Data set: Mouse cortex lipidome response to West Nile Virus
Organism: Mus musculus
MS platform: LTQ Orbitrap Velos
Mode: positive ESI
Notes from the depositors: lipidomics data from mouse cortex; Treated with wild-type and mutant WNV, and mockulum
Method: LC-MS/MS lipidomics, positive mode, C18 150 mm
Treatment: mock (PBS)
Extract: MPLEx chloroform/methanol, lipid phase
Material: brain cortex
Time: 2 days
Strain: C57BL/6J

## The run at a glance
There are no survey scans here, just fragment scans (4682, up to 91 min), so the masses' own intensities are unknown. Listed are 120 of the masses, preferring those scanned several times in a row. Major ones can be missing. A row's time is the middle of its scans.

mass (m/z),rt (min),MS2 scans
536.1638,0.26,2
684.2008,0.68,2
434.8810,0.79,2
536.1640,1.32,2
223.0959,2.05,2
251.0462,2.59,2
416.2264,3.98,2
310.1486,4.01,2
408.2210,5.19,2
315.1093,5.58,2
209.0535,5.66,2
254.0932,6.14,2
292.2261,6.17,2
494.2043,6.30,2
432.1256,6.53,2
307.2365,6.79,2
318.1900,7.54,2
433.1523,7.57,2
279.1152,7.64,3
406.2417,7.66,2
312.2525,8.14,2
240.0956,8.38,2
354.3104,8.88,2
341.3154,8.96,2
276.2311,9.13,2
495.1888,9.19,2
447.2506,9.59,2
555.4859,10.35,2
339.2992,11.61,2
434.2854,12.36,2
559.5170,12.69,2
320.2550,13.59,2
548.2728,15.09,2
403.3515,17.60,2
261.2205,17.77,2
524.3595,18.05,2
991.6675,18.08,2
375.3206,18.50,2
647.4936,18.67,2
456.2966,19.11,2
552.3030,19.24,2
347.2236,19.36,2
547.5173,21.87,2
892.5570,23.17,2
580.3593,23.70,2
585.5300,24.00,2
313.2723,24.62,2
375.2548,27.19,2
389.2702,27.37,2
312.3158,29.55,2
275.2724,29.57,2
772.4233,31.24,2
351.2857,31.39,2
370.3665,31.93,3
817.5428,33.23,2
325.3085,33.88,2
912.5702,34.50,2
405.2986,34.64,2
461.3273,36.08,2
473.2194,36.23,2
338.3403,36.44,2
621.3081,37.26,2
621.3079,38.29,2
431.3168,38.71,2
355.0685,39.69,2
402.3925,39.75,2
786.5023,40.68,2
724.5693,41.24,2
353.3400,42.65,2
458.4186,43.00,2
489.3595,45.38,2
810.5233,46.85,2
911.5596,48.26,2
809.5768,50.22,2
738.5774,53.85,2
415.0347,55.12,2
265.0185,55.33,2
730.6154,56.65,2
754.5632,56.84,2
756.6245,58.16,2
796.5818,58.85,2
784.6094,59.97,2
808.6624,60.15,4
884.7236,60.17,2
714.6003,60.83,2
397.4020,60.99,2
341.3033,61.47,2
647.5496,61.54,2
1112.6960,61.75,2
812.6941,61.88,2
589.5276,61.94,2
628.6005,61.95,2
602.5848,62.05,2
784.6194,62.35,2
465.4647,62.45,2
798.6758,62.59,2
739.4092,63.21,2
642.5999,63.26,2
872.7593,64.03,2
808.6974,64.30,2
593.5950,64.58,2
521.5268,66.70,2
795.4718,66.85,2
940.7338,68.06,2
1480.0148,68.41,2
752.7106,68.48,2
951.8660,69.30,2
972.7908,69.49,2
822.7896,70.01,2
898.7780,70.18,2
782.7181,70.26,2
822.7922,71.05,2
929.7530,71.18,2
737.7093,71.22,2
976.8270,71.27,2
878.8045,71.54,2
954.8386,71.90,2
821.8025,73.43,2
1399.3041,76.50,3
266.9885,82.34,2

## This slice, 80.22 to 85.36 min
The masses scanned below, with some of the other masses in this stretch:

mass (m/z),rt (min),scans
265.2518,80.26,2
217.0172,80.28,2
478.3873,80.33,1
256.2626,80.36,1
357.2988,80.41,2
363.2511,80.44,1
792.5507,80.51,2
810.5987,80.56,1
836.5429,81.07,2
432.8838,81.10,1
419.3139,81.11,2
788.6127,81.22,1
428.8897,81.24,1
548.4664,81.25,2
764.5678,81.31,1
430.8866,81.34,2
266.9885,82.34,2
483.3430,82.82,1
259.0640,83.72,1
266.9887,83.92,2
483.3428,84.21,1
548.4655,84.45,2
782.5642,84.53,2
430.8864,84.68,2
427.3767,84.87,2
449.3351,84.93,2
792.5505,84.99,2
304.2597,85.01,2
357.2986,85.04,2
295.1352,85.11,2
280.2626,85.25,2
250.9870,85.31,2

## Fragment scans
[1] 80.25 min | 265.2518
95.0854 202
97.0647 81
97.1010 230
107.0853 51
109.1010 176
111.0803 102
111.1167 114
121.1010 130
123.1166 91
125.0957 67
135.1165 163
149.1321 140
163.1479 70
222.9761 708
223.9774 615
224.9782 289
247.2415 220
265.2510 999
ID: The ion is C18H33O+. (p = 1.00). Class: Fatty Acyls.
Annotated peaks:
  95.0854 = C7H11+
  97.0647 = C6H9O+
  97.1010 = C7H13+
  107.0853 = C8H11+
  109.1010 = C8H13+
  111.0803 = C7H11O+
  111.1167 = C8H15+
  121.1010 = C9H13+
  123.1166 = C9H15+
  125.0957 = C8H13O+
  135.1165 = C10H15+
  149.1321 = C11H17+
  163.1479 = C12H19+
  247.2415 = C18H31+ (H2O lost)
  265.2510 = C18H33O+ precursor

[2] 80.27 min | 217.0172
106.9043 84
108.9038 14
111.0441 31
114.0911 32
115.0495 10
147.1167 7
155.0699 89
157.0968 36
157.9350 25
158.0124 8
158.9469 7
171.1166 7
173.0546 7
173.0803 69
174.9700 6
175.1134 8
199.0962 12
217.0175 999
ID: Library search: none. No confident formula. Small ions: 111.0441 C6H7O2+.

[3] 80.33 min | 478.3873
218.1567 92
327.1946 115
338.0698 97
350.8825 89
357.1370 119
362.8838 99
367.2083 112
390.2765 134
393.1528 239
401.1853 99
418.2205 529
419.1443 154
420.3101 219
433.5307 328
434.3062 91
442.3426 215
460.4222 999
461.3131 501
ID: Ion formula probably C29H52NO4+.

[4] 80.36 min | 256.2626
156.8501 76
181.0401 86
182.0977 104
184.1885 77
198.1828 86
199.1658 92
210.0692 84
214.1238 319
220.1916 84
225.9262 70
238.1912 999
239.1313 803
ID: Ion formula probably C16H34NO+.

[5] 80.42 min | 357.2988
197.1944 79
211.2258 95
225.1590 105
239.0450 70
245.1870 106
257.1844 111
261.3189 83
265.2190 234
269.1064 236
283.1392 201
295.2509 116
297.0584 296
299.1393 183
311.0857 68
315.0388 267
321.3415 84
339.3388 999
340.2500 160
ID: Ion formula probably C21H41O4+. This scan alone may not settle the call. Some main peaks are unassigned, so the spectrum may be mixed.

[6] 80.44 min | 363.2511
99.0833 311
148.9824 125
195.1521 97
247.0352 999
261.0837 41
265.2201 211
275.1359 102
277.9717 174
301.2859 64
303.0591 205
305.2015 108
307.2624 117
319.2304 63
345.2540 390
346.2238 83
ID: Ion formula probably C22H35O4+. This scan alone may not settle the call. Some main peaks are unassigned, so the spectrum may be mixed.

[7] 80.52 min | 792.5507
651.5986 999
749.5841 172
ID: The ion is C45H79NO8P+. This scan alone may not settle the call.

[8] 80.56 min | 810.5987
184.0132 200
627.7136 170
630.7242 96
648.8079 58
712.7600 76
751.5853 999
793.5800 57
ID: A weak lead: PC 38:4, C46H84NO8P, [M+H]+. This scan alone may not settle the call. (p = 0.66).
Annotated peaks:
  751.5853 = C44H82NO6P+•

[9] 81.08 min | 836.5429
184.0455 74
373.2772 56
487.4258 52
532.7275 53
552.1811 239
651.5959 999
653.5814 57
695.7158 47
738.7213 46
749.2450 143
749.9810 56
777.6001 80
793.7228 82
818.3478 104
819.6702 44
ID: A weak lead: PS 40:6, C46H78NO10P, [M+H]+. This scan alone may not settle the call. (p = 0.69).
Annotated peaks:
  184.0455 = C4H10NO7+
  487.4258 = C29H60O3P+
  651.5959 = C44H77NO2+•

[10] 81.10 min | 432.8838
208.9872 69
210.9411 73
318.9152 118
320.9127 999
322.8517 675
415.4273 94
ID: Likely inorganic or metal-containing ion. This scan alone may not settle the call. (p = 0.78)

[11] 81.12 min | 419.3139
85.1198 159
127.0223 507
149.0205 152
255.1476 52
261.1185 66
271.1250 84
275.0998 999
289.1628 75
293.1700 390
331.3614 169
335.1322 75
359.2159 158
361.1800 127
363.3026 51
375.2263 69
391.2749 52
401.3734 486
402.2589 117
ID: Ion formula probably C26H43O4+. This scan alone may not settle the call. Some main peaks are unassigned, so the spectrum may be mixed.

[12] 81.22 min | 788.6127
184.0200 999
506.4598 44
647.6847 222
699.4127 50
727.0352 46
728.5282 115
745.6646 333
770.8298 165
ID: Ion formula probably C44H87NO8P+.

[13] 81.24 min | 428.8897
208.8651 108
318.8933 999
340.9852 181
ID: Likely inorganic or metal-containing ion. (p = 0.80)

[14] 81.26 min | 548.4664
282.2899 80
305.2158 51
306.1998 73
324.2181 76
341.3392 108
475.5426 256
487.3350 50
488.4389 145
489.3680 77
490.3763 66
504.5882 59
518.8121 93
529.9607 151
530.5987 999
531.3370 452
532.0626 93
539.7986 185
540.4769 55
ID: Ion formula probably C34H62NO4+. This scan alone may not settle the call. Some main peaks are unassigned, so the spectrum may be mixed.

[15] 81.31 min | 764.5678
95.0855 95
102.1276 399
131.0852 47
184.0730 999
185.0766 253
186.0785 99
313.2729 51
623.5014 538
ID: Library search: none. No confident formula. Small ions: 102.1276 C6H16N+, 95.0855 C7H11+.

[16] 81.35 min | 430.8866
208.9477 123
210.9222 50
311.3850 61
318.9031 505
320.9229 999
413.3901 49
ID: Likely inorganic or metal-containing ion. This scan alone may not settle the call. (p = 0.78)

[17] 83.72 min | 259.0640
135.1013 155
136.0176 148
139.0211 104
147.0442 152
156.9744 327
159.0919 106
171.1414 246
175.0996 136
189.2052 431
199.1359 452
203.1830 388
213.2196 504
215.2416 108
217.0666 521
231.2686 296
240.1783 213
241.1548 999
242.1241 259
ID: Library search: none. No confident formula. Small ions: 159.0919 C10H11N2+.

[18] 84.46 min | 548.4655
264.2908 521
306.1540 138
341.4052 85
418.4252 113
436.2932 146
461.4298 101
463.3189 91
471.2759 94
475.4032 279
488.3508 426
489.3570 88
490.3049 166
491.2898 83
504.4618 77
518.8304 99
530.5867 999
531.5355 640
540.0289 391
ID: Ion formula probably C34H62NO4+. This scan alone may not settle the call. Some main peaks are unassigned, so the spectrum may be mixed.

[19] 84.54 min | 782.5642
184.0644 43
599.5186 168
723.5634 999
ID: A weak lead: PC 34:1, C42H82NO8P, [M+Na]+. (p = 0.66).
Annotated peaks:
  723.5634 = C41H81NaO6P+ (CHNO2 lost)

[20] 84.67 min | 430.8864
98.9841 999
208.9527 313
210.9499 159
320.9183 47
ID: Likely inorganic or metal-containing ion. (p = 0.80)

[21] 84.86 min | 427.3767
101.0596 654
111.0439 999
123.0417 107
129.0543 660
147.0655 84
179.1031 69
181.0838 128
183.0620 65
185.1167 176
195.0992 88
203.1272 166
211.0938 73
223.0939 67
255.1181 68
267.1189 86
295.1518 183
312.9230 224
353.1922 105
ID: Ion C26H51O4+, likely [M+H]+ of C26H50O4; structure open. (p = 0.92). Class: Fatty Acyls. This scan alone may not settle the call.
Annotated peaks:
  101.0596 = C5H9O2+
  111.0439 = C6H7O2+
  129.0543 = C6H9O3+
  147.0655 = C6H11O4+
  185.1167 = C10H17O3+
  203.1272 = C10H19O4+
Chance of each structure for C26H50O4 [M+H]+:
  bis(8-methylnonyl) hexanedioate, CC(C)CCCCCCCOC(=O)CCCCC(=O)OCCCCCCCC(C)C (8%)
  didecyl hexanedioate, CCCCCCCCCCOC(=O)CCCCC(=O)OCCCCCCCCCC (5%)
  something else (87%)

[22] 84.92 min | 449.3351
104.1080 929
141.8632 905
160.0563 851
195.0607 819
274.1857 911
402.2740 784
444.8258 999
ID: Ion formula probably C26H45N2O4+. This scan alone may not settle the call.

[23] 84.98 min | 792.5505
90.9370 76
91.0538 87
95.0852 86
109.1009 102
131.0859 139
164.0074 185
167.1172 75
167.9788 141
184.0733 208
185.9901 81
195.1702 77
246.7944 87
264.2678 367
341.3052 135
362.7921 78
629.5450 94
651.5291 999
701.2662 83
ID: The ion is C45H79NO8P+.

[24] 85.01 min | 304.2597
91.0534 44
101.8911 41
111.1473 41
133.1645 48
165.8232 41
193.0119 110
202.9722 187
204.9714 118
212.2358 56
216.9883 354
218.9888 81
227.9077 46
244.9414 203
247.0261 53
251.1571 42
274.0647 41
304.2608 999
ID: The ion is C18H35NNaO+. Another ion of the same compound would help confirm this.

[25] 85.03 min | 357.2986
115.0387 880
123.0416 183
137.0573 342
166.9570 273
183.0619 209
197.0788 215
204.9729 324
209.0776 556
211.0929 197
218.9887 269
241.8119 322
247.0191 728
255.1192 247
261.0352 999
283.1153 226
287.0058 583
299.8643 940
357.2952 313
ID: Ion C21H41O4+, likely [M+H]+ of C21H40O4; structure open.

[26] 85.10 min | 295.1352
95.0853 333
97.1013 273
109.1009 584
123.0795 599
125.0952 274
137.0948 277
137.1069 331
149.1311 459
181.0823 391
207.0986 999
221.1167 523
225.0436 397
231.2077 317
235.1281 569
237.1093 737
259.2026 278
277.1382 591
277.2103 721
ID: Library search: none. No confident formula. Small ions: 137.1069 C8H13N2+, 109.1009 C8H13+, 97.1013 C7H13+, 95.0853 C7H11+.

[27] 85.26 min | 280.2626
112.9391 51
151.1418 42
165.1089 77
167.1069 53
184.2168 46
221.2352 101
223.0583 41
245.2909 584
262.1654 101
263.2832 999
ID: The ion is C18H34NO+. This scan alone may not settle the call. Some main peaks are unassigned, so the spectrum may be mixed.

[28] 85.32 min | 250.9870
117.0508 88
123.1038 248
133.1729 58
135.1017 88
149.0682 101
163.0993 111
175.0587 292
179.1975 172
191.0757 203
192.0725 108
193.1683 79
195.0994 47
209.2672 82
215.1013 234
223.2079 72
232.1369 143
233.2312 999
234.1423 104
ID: Likely inorganic or metal-containing ion. This scan alone may not settle the call. (p = 0.78)

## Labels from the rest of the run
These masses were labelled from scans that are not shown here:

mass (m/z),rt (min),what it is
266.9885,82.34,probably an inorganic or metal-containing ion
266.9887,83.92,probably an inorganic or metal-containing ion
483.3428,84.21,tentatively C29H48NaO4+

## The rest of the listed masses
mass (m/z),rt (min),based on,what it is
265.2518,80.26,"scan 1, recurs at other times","C18H33O+ (perhaps background, or a peak's tail)"
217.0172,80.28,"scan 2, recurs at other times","unknown (perhaps background, or a peak's tail)"
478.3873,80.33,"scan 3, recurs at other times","tentatively C29H52NO4+ (perhaps background, or a peak's tail)"
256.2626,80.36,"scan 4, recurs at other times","tentatively C16H34NO+ (perhaps background, or a peak's tail)"
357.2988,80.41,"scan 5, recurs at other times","tentatively C21H41O4+ (the spectrum may be mixed) (perhaps background, or a peak's tail)"
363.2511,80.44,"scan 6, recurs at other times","tentatively C22H35O4+ (the spectrum may be mixed) (perhaps background, or a peak's tail)"
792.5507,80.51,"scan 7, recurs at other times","probably C45H79NO8P+ (perhaps background, or a peak's tail)"
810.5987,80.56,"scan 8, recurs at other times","tentatively PC 38:4, C46H84NO8P [M+H]+ (perhaps background, or a peak's tail)"
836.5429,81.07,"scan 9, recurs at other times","tentatively PS 40:6, C46H78NO10P [M+H]+ (perhaps background, or a peak's tail)"
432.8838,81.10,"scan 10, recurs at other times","probably an inorganic or metal-containing ion (perhaps background, or a peak's tail)"
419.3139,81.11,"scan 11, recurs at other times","tentatively C26H43O4+ (the spectrum may be mixed) (perhaps background, or a peak's tail)"
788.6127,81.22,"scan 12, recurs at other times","tentatively C44H87NO8P+ (perhaps background, or a peak's tail)"
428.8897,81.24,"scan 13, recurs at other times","probably an inorganic or metal-containing ion (perhaps background, or a peak's tail)"
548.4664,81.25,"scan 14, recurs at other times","tentatively C34H62NO4+ (the spectrum may be mixed) (perhaps background, or a peak's tail)"
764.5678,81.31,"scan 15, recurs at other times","unknown (perhaps background, or a peak's tail)"
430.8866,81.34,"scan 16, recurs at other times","probably an inorganic or metal-containing ion (perhaps background, or a peak's tail)"
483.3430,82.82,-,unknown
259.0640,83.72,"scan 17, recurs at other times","unknown (perhaps background, or a peak's tail)"
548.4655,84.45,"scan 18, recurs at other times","tentatively C34H62NO4+ (the spectrum may be mixed) (perhaps background, or a peak's tail)"
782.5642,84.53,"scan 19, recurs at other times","tentatively PC 34:1, C42H82NO8P [M+Na]+ (perhaps background, or a peak's tail)"
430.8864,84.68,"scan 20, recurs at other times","probably an inorganic or metal-containing ion (perhaps background, or a peak's tail)"
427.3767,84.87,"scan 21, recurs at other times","probably C26H50O4 [M+H]+ (perhaps background, or a peak's tail)"
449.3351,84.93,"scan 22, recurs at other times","tentatively C26H45N2O4+ (perhaps background, or a peak's tail)"
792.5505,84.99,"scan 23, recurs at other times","probably C45H79NO8P+ (perhaps background, or a peak's tail)"
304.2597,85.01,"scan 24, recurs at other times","probably C18H35NNaO+ (perhaps background, or a peak's tail)"
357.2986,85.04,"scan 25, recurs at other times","probably C21H40O4 [M+H]+ (perhaps background, or a peak's tail)"
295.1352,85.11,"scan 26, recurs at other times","unknown (perhaps background, or a peak's tail)"
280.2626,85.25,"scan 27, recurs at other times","probably C18H34NO+ (the spectrum may be mixed) (perhaps background, or a peak's tail)"
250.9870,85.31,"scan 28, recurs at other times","probably an inorganic or metal-containing ion (perhaps background, or a peak's tail)"